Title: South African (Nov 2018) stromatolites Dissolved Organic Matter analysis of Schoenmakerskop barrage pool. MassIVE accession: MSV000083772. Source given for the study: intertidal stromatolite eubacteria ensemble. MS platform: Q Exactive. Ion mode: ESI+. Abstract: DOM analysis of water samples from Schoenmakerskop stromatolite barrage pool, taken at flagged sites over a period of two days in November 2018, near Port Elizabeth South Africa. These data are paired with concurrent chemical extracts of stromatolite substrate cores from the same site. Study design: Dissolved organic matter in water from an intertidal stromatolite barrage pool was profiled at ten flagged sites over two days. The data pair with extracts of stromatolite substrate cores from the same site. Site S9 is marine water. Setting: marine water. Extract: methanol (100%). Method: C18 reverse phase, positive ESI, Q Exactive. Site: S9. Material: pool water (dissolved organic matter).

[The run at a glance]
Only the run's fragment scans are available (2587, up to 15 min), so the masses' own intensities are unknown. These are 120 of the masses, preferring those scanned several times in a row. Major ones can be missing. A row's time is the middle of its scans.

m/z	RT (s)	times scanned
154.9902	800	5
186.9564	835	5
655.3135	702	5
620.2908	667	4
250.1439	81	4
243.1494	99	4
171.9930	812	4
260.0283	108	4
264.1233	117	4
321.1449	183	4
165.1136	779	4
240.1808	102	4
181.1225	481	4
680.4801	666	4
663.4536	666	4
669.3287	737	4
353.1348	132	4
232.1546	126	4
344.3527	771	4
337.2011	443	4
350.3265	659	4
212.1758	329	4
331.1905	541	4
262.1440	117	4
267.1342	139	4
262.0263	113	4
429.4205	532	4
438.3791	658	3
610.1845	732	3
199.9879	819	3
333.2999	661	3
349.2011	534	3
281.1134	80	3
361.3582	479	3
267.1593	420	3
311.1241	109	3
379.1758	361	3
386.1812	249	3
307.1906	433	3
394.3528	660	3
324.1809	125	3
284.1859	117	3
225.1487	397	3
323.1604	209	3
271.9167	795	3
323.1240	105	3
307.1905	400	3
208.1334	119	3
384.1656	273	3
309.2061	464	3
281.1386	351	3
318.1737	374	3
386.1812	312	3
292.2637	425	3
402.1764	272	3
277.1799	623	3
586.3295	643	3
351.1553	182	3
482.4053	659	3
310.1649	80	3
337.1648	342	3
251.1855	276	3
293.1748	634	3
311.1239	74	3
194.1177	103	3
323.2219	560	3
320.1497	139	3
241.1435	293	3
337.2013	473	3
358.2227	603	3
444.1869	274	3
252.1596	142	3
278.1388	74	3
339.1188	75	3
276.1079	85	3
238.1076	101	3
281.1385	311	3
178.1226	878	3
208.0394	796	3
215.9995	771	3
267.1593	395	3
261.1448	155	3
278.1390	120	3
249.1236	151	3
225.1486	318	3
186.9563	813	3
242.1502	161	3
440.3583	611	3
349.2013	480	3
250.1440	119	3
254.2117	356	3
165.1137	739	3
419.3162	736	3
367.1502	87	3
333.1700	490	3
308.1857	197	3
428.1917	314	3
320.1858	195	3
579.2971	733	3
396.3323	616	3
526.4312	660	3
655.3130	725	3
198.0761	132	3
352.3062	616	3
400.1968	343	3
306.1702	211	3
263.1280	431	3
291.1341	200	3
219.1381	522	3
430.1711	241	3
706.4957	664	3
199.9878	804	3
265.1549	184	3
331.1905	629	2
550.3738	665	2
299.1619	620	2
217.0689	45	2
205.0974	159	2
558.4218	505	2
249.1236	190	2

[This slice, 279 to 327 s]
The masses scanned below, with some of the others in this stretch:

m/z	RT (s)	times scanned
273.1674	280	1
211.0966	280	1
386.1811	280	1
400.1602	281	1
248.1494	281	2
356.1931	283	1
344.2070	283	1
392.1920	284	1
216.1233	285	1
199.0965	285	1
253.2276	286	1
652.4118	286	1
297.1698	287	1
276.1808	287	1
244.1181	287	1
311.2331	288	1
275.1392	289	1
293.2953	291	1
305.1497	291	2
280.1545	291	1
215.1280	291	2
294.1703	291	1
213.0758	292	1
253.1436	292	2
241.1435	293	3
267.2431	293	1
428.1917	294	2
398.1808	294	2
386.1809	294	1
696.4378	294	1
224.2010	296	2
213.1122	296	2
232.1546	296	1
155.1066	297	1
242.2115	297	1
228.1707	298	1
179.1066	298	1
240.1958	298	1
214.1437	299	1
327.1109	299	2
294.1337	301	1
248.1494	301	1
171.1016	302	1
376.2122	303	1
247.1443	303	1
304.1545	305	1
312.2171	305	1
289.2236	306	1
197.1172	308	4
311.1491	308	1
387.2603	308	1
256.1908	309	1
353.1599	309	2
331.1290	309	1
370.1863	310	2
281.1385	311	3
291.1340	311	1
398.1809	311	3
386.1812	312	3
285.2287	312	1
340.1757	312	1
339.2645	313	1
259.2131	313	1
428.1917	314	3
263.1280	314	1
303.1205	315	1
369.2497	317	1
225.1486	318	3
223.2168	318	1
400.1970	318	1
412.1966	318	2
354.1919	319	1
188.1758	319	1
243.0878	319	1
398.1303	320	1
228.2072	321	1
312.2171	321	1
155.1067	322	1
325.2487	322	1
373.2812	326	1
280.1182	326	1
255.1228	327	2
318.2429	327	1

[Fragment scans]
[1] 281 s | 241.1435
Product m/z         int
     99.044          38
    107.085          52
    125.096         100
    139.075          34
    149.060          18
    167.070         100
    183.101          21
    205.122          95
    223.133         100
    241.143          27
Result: Ion C13H21O4+, likely [M+H]+ of C13H20O4; structure open.
Assigned peaks:
  241.143 precursor
  223.133 C13H19O3+
  205.122 C13H17O2+
  183.101 C10H15O3+
  167.070 C9H11O3+
  139.075 C8H11O2+
  125.096 C8H13O+
  107.085 C8H11+
  99.044 C5H7O2+

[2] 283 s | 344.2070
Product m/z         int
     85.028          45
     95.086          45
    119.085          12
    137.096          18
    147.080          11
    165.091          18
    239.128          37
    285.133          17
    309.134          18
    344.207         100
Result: [M+H]+ of CAR 10:2;O2, C17H29NO6 (rule-based lipid annotation). The places of the oxygens and of any double bond are not determined.
Assigned peaks:
  344.207 precursor
  285.133 C14H21O6+
  239.128 C13H19O4+
  165.091 C10H13O2+
  147.080 C10H11O+
  137.096 C9H13O+
  119.085 C9H11+
  95.086 C7H11+
  85.028 C4H5O2+

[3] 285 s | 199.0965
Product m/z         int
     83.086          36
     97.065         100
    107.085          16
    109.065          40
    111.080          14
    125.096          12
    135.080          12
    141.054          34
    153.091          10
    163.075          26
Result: Composition C10H15O4+; not identified further.
Assigned peaks:
  163.075 C10H11O2+
  153.091 C9H13O2+
  141.054 C7H9O3+
  135.080 C9H11O+
  125.096 C8H13O+
  111.080 C7H11O+
  109.065 C7H9O+
  107.085 C8H11+
  97.065 C6H9O+
  83.086 C6H11+

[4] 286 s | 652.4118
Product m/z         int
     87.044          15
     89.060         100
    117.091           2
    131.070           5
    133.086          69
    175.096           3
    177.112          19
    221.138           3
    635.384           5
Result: Formula C28H58O15, ion [M+NH4]+. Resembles HO-PEG14-OH (C(COCCOCCOCCOCCOCCOCCOCCOCCO)OCCOCCOCCOCCOCCO) but not peak for peak; possibly an isomer.
Assigned peaks:
  221.138 C10H21O5+
  177.112 C8H17O4+
  175.096 C8H15O4+
  133.086 C6H13O3+
  131.070 C6H11O3+
  117.091 C6H13O2+
  89.060 C4H9O2+
  87.044 C4H7O2+

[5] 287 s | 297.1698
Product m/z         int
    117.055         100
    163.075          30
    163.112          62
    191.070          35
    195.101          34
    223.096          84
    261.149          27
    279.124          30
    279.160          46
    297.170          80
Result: Composition C16H25O5+; not identified further.
Assigned peaks:
  297.170 precursor
  279.160 C16H23O4+
  261.149 C16H21O3+
  223.096 C12H15O4+
  195.101 C11H15O3+
  163.112 C11H15O+
  163.075 C10H11O2+
  117.055 C5H9O3+

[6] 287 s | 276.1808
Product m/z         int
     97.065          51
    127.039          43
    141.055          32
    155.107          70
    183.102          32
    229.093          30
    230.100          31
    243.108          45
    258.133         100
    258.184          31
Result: Ion C13H26NO5+, likely [M+NH4]+ of C13H22O5; structure open. This scan alone may not settle the call.
Assigned peaks:
  183.102 C10H15O3+
  155.107 C9H15O2+
  141.055 C7H9O3+
  127.039 C6H7O3+
  97.065 C6H9O+

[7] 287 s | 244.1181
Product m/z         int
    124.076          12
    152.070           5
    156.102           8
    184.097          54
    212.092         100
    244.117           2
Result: Ion C11H18NO5+, likely [M+H]+ of C11H17NO5; structure open. Class: Carboxylic acids and derivatives.
Assigned peaks:
  244.117 precursor
  212.092 C10H14NO4+
  184.097 C9H14NO3+
  156.102 C8H14NO2+
  152.070 C8H10NO2+
  124.076 C7H10NO+

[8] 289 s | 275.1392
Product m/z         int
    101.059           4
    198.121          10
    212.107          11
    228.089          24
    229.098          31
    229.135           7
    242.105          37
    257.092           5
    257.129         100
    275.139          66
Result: Ion C15H19N2O3+, likely [M+H]+ of C15H18N2O3; structure open.
Assigned peaks:
  275.139 precursor
  257.129 C15H17N2O2+
  242.105 C14H14N2O2+•
  229.098 C13H13N2O2+
  228.089 C13H12N2O2+•
  212.107 C14H14NO+

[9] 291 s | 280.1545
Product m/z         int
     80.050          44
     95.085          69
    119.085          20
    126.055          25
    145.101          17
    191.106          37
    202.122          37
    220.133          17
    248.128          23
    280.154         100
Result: Composition C15H22NO4+; not identified further.
Assigned peaks:
  280.154 precursor
  248.128 C14H18NO3+
  220.133 C13H18NO2+
  202.122 C13H16NO+
  191.106 C12H15O2+
  145.101 C11H13+
  126.055 C6H8NO2+
  119.085 C9H11+
  95.085 C7H11+
  80.050 C5H6N+

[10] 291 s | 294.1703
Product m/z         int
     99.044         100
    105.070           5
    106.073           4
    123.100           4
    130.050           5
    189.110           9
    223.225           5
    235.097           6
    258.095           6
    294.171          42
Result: Composition C16H24NO4+; not identified further.
Assigned peaks:
  294.171 precursor
  235.097 C13H15O4+
  130.050 C5H8NO3+
  105.070 C8H9+
  99.044 C5H7O2+

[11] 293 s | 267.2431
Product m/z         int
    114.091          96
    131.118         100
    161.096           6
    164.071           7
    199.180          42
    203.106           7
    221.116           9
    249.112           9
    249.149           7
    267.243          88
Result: Ion C16H31N2O+, likely [M+H]+ of C16H30N2O; structure open.
Assigned peaks:
  267.243 precursor
  199.180 C11H23N2O+
  131.118 C6H15N2O+
  114.091 C6H12NO+

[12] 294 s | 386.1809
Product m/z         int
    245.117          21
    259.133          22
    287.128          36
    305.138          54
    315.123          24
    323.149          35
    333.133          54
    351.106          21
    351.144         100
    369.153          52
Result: Composition C18H28NO8+; not identified further.
Assigned peaks:
  369.153 C18H25O8+
  351.144 C18H23O7+
  333.133 C18H21O6+
  323.149 C17H23O6+
  315.123 C18H19O5+
  305.138 C17H21O5+
  287.128 C17H19O4+
  259.133 C16H19O3+
  245.117 C15H17O3+

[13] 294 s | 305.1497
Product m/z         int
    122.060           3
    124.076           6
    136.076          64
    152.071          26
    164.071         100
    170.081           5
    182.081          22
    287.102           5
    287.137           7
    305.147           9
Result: Composition C16H21N2O4+; not identified further.
Assigned peaks:
  305.147 precursor
  182.081 C9H12NO3+
  170.081 C8H12NO3+
  164.071 C9H10NO2+
  152.071 C8H10NO2+
  136.076 C8H10NO+
  124.076 C7H10NO+

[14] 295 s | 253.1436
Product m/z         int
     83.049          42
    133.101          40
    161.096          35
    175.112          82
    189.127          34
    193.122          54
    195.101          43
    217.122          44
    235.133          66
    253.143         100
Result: Composition C14H21O4+; not identified further.
Assigned peaks:
  253.143 precursor
  235.133 C14H19O3+
  217.122 C14H17O2+
  195.101 C11H15O3+
  193.122 C12H17O2+
  189.127 C13H17O+
  175.112 C12H15O+
  161.096 C11H13O+
  133.101 C10H13+
  83.049 C5H7O+

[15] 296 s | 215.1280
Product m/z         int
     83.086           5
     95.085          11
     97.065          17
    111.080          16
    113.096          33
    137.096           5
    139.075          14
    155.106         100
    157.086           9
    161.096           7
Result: Composition C11H19O4+; not identified further.
Assigned peaks:
  161.096 C11H13O+
  157.086 C8H13O3+
  155.106 C9H15O2+
  139.075 C8H11O2+
  137.096 C9H13O+
  113.096 C7H13O+
  111.080 C7H11O+
  97.065 C6H9O+
  95.085 C7H11+
  83.086 C6H11+

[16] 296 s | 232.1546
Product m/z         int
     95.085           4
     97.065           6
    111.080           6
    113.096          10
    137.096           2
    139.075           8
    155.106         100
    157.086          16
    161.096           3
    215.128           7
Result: Composition C11H22NO4+; not identified further.
Assigned peaks:
  215.128 C11H19O4+
  157.086 C8H13O3+
  155.106 C9H15O2+
  139.075 C8H11O2+
  113.096 C7H13O+
  111.080 C7H11O+
  97.065 C6H9O+
  95.085 C7H11+

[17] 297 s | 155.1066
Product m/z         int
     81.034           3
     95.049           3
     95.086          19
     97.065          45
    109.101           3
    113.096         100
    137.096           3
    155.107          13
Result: Composition C9H15O2+; not identified further. Possibly formed in the source.
Assigned peaks:
  155.107 precursor
  113.096 C7H13O+
  97.065 C6H9O+
  95.086 C7H11+

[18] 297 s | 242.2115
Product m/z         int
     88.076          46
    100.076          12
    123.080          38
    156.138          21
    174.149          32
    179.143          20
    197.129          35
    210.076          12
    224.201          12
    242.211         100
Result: Composition C14H28NO2+; not identified further.
Assigned peaks:
  242.211 precursor
  224.201 C14H26NO+
  179.143 C12H19O+
  174.149 C9H20NO2+
  156.138 C9H18NO+
  123.080 C8H11O+

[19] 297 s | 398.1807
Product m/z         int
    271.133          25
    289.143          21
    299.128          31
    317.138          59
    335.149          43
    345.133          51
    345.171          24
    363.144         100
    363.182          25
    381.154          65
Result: Ion C19H28NO8+, likely [M+NH4]+ of C19H24O8; structure open.
Assigned peaks:
  381.154 C19H25O8+
  363.144 C19H23O7+
  345.133 C19H21O6+
  335.149 C18H23O6+
  317.138 C18H21O5+
  299.128 C18H19O4+
  289.143 C17H21O4+
  271.133 C17H19O3+

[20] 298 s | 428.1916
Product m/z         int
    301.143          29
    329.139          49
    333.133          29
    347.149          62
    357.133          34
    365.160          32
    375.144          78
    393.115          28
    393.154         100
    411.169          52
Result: Ion C20H30NO9+, likely [M+NH4]+ of C20H26O9; structure open.
Assigned peaks:
  393.154 C20H25O8+
  375.144 C20H23O7+
  365.160 C19H25O7+
  357.133 C20H21O6+
  347.149 C19H23O6+
  333.133 C18H21O6+
  329.139 C19H21O5+
  301.143 C18H21O4+

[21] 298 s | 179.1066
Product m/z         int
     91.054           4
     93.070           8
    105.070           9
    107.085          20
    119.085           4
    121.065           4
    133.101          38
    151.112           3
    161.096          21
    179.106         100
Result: Composition C11H15O2+; not identified further. Possibly formed in the source.
Assigned peaks:
  179.106 precursor
  161.096 C11H13O+
  151.112 C10H15O+
  133.101 C10H13+
  121.065 C8H9O+
  119.085 C9H11+
  107.085 C8H11+
  105.070 C8H9+
  93.070 C7H9+
  91.054 C7H7+

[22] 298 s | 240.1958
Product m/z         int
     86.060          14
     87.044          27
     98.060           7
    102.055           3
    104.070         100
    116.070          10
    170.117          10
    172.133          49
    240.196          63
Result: Composition C14H26NO2+; not identified further.
Assigned peaks:
  240.196 precursor
  172.133 C9H18NO2+
  170.117 C9H16NO2+
  116.070 C5H10NO2+
  104.070 C4H10NO2+
  98.060 C5H8NO+
  87.044 C4H7O2+
  86.060 C4H8NO+

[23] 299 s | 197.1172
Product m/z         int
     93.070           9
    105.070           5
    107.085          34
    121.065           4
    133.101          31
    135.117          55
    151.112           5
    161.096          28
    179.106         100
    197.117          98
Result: Putatively Loliolide (C11H16O3, [M+H]+): C1=C2C(C)(C)CC(O)CC2(C)OC1=O Isomers are not excluded.
Assigned peaks:
  197.117 precursor
  179.106 C11H15O2+
  161.096 C11H13O+
  151.112 C10H15O+
  135.117 C10H15+
  133.101 C10H13+
  121.065 C8H9O+
  107.085 C8H11+
  105.070 C8H9+
  93.070 C7H9+

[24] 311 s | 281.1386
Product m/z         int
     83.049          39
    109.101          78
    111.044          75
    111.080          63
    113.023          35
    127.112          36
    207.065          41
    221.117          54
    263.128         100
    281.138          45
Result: Ion C15H21O5+, likely [M+H]+ of C15H20O5; structure open.
Assigned peaks:
  281.138 precursor
  263.128 C15H19O4+
  221.117 C13H17O3+
  207.065 C11H11O4+
  127.112 C8H15O+
  113.023 C5H5O3+
  111.080 C7H11O+
  111.044 C6H7O2+
  109.101 C8H13+
  83.049 C5H7O+

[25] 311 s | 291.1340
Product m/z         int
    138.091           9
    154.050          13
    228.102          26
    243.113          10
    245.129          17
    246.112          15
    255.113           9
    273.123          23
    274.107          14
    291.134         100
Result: Ion C15H19N2O4+, likely [M+H]+ of C15H18N2O4; structure open.
Assigned peaks:
  291.134 precursor
  274.107 C15H16NO4+
  273.123 C15H17N2O3+
  255.113 C15H15N2O2+
  246.112 C14H16NO3+
  245.129 C14H17N2O2+
  243.113 C14H15N2O2+
  228.102 C14H14NO2+
  154.050 C7H8NO3+
  138.091 C8H12NO+

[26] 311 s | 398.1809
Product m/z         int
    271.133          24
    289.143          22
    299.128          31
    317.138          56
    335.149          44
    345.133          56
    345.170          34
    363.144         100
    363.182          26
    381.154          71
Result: Ion C19H28NO8+, likely [M+NH4]+ of C19H24O8; structure open.
Assigned peaks:
  381.154 C19H25O8+
  363.144 C19H23O7+
  345.133 C19H21O6+
  335.149 C18H23O6+
  317.138 C18H21O5+
  299.128 C18H19O4+
  289.143 C17H21O4+
  271.133 C17H19O3+

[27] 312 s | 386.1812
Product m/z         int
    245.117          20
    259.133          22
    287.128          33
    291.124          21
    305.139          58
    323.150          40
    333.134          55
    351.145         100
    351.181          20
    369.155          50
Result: Ion C18H28NO8+, likely [M+NH4]+ of C18H24O8; structure open.
Assigned peaks:
  369.155 C18H25O8+
  351.145 C18H23O7+
  333.134 C18H21O6+
  323.150 C17H23O6+
  305.139 C17H21O5+
  291.124 C16H19O5+
  287.128 C17H19O4+
  259.133 C16H19O3+
  245.117 C15H17O3+

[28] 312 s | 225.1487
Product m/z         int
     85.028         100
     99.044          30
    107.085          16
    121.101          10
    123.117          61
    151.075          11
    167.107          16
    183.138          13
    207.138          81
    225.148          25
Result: Composition C13H21O3+; not identified further.
Assigned peaks:
  225.148 precursor
  207.138 C13H19O2+
  183.138 C11H19O2+
  167.107 C10H15O2+
  151.075 C9H11O2+
  123.117 C9H15+
  121.101 C9H13+
  107.085 C8H11+
  99.044 C5H7O2+
  85.028 C4H5O2+

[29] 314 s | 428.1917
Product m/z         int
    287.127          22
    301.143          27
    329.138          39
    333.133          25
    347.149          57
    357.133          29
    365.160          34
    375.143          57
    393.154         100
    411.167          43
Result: Ion C20H30NO9+, likely [M+NH4]+ of C20H26O9; structure open.
Assigned peaks:
  393.154 C20H25O8+
  375.143 C20H23O7+
  365.160 C19H25O7+
  357.133 C20H21O6+
  347.149 C19H23O6+
  333.133 C18H21O6+
  329.138 C19H21O5+
  301.143 C18H21O4+
  287.127 C17H19O4+

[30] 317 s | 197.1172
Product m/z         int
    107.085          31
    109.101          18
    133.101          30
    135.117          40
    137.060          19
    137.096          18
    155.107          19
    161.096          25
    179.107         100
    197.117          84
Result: [M+H]+ of Loliolide (C11H16O3); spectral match. CC1(C)CC(O)CC2(C)OC(=O)C=C12 A positional isomer or stereoisomer could give the same spectrum.
Assigned peaks:
  197.117 precursor
  179.107 C11H15O2+
  161.096 C11H13O+
  137.096 C9H13O+
  137.060 C8H9O2+
  135.117 C10H15+
  133.101 C10H13+
  109.101 C8H13+
  107.085 C8H11+

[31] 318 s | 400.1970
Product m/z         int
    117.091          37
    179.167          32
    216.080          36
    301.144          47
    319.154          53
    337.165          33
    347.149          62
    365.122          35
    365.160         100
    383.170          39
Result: Composition C19H30NO8+; not identified further.
Assigned peaks:
  383.170 C19H27O8+
  365.160 C19H25O7+
  347.149 C19H23O6+
  337.165 C18H25O6+
  319.154 C18H23O5+
  301.144 C18H21O4+
  216.080 C16H10N+
  117.091 C6H13O2+

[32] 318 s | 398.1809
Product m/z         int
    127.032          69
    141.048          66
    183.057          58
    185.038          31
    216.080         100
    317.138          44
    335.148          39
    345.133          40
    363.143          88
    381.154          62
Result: Composition C19H28NO8+; not identified further.
Assigned peaks:
  381.154 C19H25O8+
  363.143 C19H23O7+
  345.133 C19H21O6+
  335.148 C18H23O6+
  317.138 C18H21O5+
  216.080 C16H10N+

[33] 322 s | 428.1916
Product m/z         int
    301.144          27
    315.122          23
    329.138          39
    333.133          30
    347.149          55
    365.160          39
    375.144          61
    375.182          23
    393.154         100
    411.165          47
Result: Ion C20H30NO9+, likely [M+NH4]+ of C20H26O9; structure open.
Assigned peaks:
  411.165 C20H27O9+
  393.154 C20H25O8+
  375.144 C20H23O7+
  365.160 C19H25O7+
  347.149 C19H23O6+
  333.133 C18H21O6+
  329.138 C19H21O5+
  315.122 C18H19O5+
  301.144 C18H21O4+

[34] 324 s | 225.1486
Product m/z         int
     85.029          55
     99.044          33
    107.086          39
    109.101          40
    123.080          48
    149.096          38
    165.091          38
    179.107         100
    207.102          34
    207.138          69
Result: Ion C13H21O3+, likely [M+H]+ of C13H20O3; structure open.
Assigned peaks:
  207.138 C13H19O2+
  179.107 C11H15O2+
  165.091 C10H13O2+
  149.096 C10H13O+
  123.080 C8H11O+
  109.101 C8H13+
  107.086 C8H11+
  99.044 C5H7O2+
  85.029 C4H5O2+

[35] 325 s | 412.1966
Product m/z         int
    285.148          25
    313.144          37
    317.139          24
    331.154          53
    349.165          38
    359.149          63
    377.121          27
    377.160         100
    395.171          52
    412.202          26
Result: Ion C20H30NO8+, likely [M+NH4]+ of C20H26O8; structure open.
Assigned peaks:
  395.171 C20H27O8+
  377.160 C20H25O7+
  359.149 C20H23O6+
  349.165 C19H25O6+
  331.154 C19H23O5+
  317.139 C18H21O5+
  313.144 C19H21O4+
  285.148 C18H21O3+

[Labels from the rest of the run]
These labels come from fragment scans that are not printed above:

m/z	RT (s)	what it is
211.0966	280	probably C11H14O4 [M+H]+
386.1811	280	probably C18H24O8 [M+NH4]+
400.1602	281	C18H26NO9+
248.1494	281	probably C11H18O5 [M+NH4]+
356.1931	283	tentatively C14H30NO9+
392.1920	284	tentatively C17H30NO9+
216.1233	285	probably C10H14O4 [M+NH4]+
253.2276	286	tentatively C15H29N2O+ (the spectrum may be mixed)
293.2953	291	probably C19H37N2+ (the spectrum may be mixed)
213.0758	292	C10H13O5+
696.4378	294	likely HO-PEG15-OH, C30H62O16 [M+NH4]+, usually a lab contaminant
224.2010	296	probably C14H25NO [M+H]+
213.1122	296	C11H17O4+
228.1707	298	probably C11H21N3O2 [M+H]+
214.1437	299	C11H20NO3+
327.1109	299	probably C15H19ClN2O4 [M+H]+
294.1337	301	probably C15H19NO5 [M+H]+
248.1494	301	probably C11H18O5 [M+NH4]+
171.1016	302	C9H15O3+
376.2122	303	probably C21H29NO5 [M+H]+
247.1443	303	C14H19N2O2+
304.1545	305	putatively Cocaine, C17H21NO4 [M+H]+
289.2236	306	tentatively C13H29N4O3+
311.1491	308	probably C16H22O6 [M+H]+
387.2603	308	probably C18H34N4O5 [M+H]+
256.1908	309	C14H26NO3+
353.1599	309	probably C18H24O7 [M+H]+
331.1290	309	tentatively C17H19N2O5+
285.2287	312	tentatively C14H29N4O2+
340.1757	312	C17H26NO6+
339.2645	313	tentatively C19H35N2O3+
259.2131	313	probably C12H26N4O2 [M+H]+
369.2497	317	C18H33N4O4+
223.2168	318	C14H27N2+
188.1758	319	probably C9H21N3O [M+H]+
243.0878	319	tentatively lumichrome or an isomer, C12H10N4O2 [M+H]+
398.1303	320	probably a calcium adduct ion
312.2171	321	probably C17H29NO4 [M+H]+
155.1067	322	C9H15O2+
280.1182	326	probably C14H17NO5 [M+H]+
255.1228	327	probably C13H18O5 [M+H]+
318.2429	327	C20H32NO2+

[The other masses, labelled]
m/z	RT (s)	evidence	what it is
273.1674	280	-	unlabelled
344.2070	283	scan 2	CAR 10:2;O2, C17H29NO6 [M+H]+
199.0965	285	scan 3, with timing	probably [M+H]+ of the molecule that gives 216.1233 (C10H14O4)
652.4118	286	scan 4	tentatively HO-PEG14-OH or an isomer, C28H58O15 [M+NH4]+, usually a lab contaminant
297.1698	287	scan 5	C16H25O5+
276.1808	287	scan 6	probably C13H22O5 [M+NH4]+
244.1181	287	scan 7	probably C11H17NO5 [M+H]+
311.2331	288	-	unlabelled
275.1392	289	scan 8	probably C15H18N2O3 [M+H]+
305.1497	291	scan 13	C16H21N2O4+
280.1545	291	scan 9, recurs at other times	C15H22NO4+ (perhaps background, or a peak's tail)
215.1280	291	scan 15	C11H19O4+
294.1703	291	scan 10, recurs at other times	C16H24NO4+ (perhaps background, or a peak's tail)
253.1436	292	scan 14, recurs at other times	C14H21O4+ (perhaps background, or a peak's tail)
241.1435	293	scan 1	probably C13H20O4 [M+H]+
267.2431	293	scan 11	probably C16H30N2O [M+H]+
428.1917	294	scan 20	probably C20H26O9 [M+NH4]+
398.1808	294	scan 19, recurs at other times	probably C19H24O8 [M+NH4]+ (perhaps background, or a peak's tail)
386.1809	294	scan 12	C18H28NO8+
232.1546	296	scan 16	C11H22NO4+
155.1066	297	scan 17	C9H15O2+
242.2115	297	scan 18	C14H28NO2+
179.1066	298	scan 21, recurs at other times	C11H15O2+ (perhaps background, or a peak's tail)
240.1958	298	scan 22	C14H26NO2+
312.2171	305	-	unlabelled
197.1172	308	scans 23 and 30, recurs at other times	putatively Loliolide, C11H16O3 [M+H]+ (perhaps background, or a peak's tail)
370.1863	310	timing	probably [M+NH4]+ of the molecule that gives 353.1599 (C18H24O7)
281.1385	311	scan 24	probably C15H20O5 [M+H]+
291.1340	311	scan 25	probably C15H18N2O4 [M+H]+
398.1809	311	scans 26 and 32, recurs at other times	probably C19H24O8 [M+NH4]+ (perhaps background, or a peak's tail)
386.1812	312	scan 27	probably C18H24O8 [M+NH4]+
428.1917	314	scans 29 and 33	probably C20H26O9 [M+NH4]+
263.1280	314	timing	probably [M+H-H2O]+ of the molecule that gives 281.1385 (C15H20O5)
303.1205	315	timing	probably [M+Na]+ of the molecule that gives 281.1385 (C15H20O5)
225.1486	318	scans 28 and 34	probably C13H20O3 [M+H]+
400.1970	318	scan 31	C19H30NO8+
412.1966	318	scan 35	probably C20H26O8 [M+NH4]+
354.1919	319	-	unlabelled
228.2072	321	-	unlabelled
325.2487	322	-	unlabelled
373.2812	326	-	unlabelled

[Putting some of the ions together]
- At 285 s, 2 masses probably come from one molecule, C10H14O4: 216.1233 [M+NH4]+ and 199.0965 [M+H]+.
- At 309 s, 2 masses probably come from one molecule, C18H24O7: 353.1599 [M+H]+ and 370.1863 [M+NH4]+.
- At 311 s, 3 masses probably come from one molecule, C15H20O5: 281.1385 [M+H]+, 303.1205 [M+Na]+ and 263.1280 [M+H-H2O]+.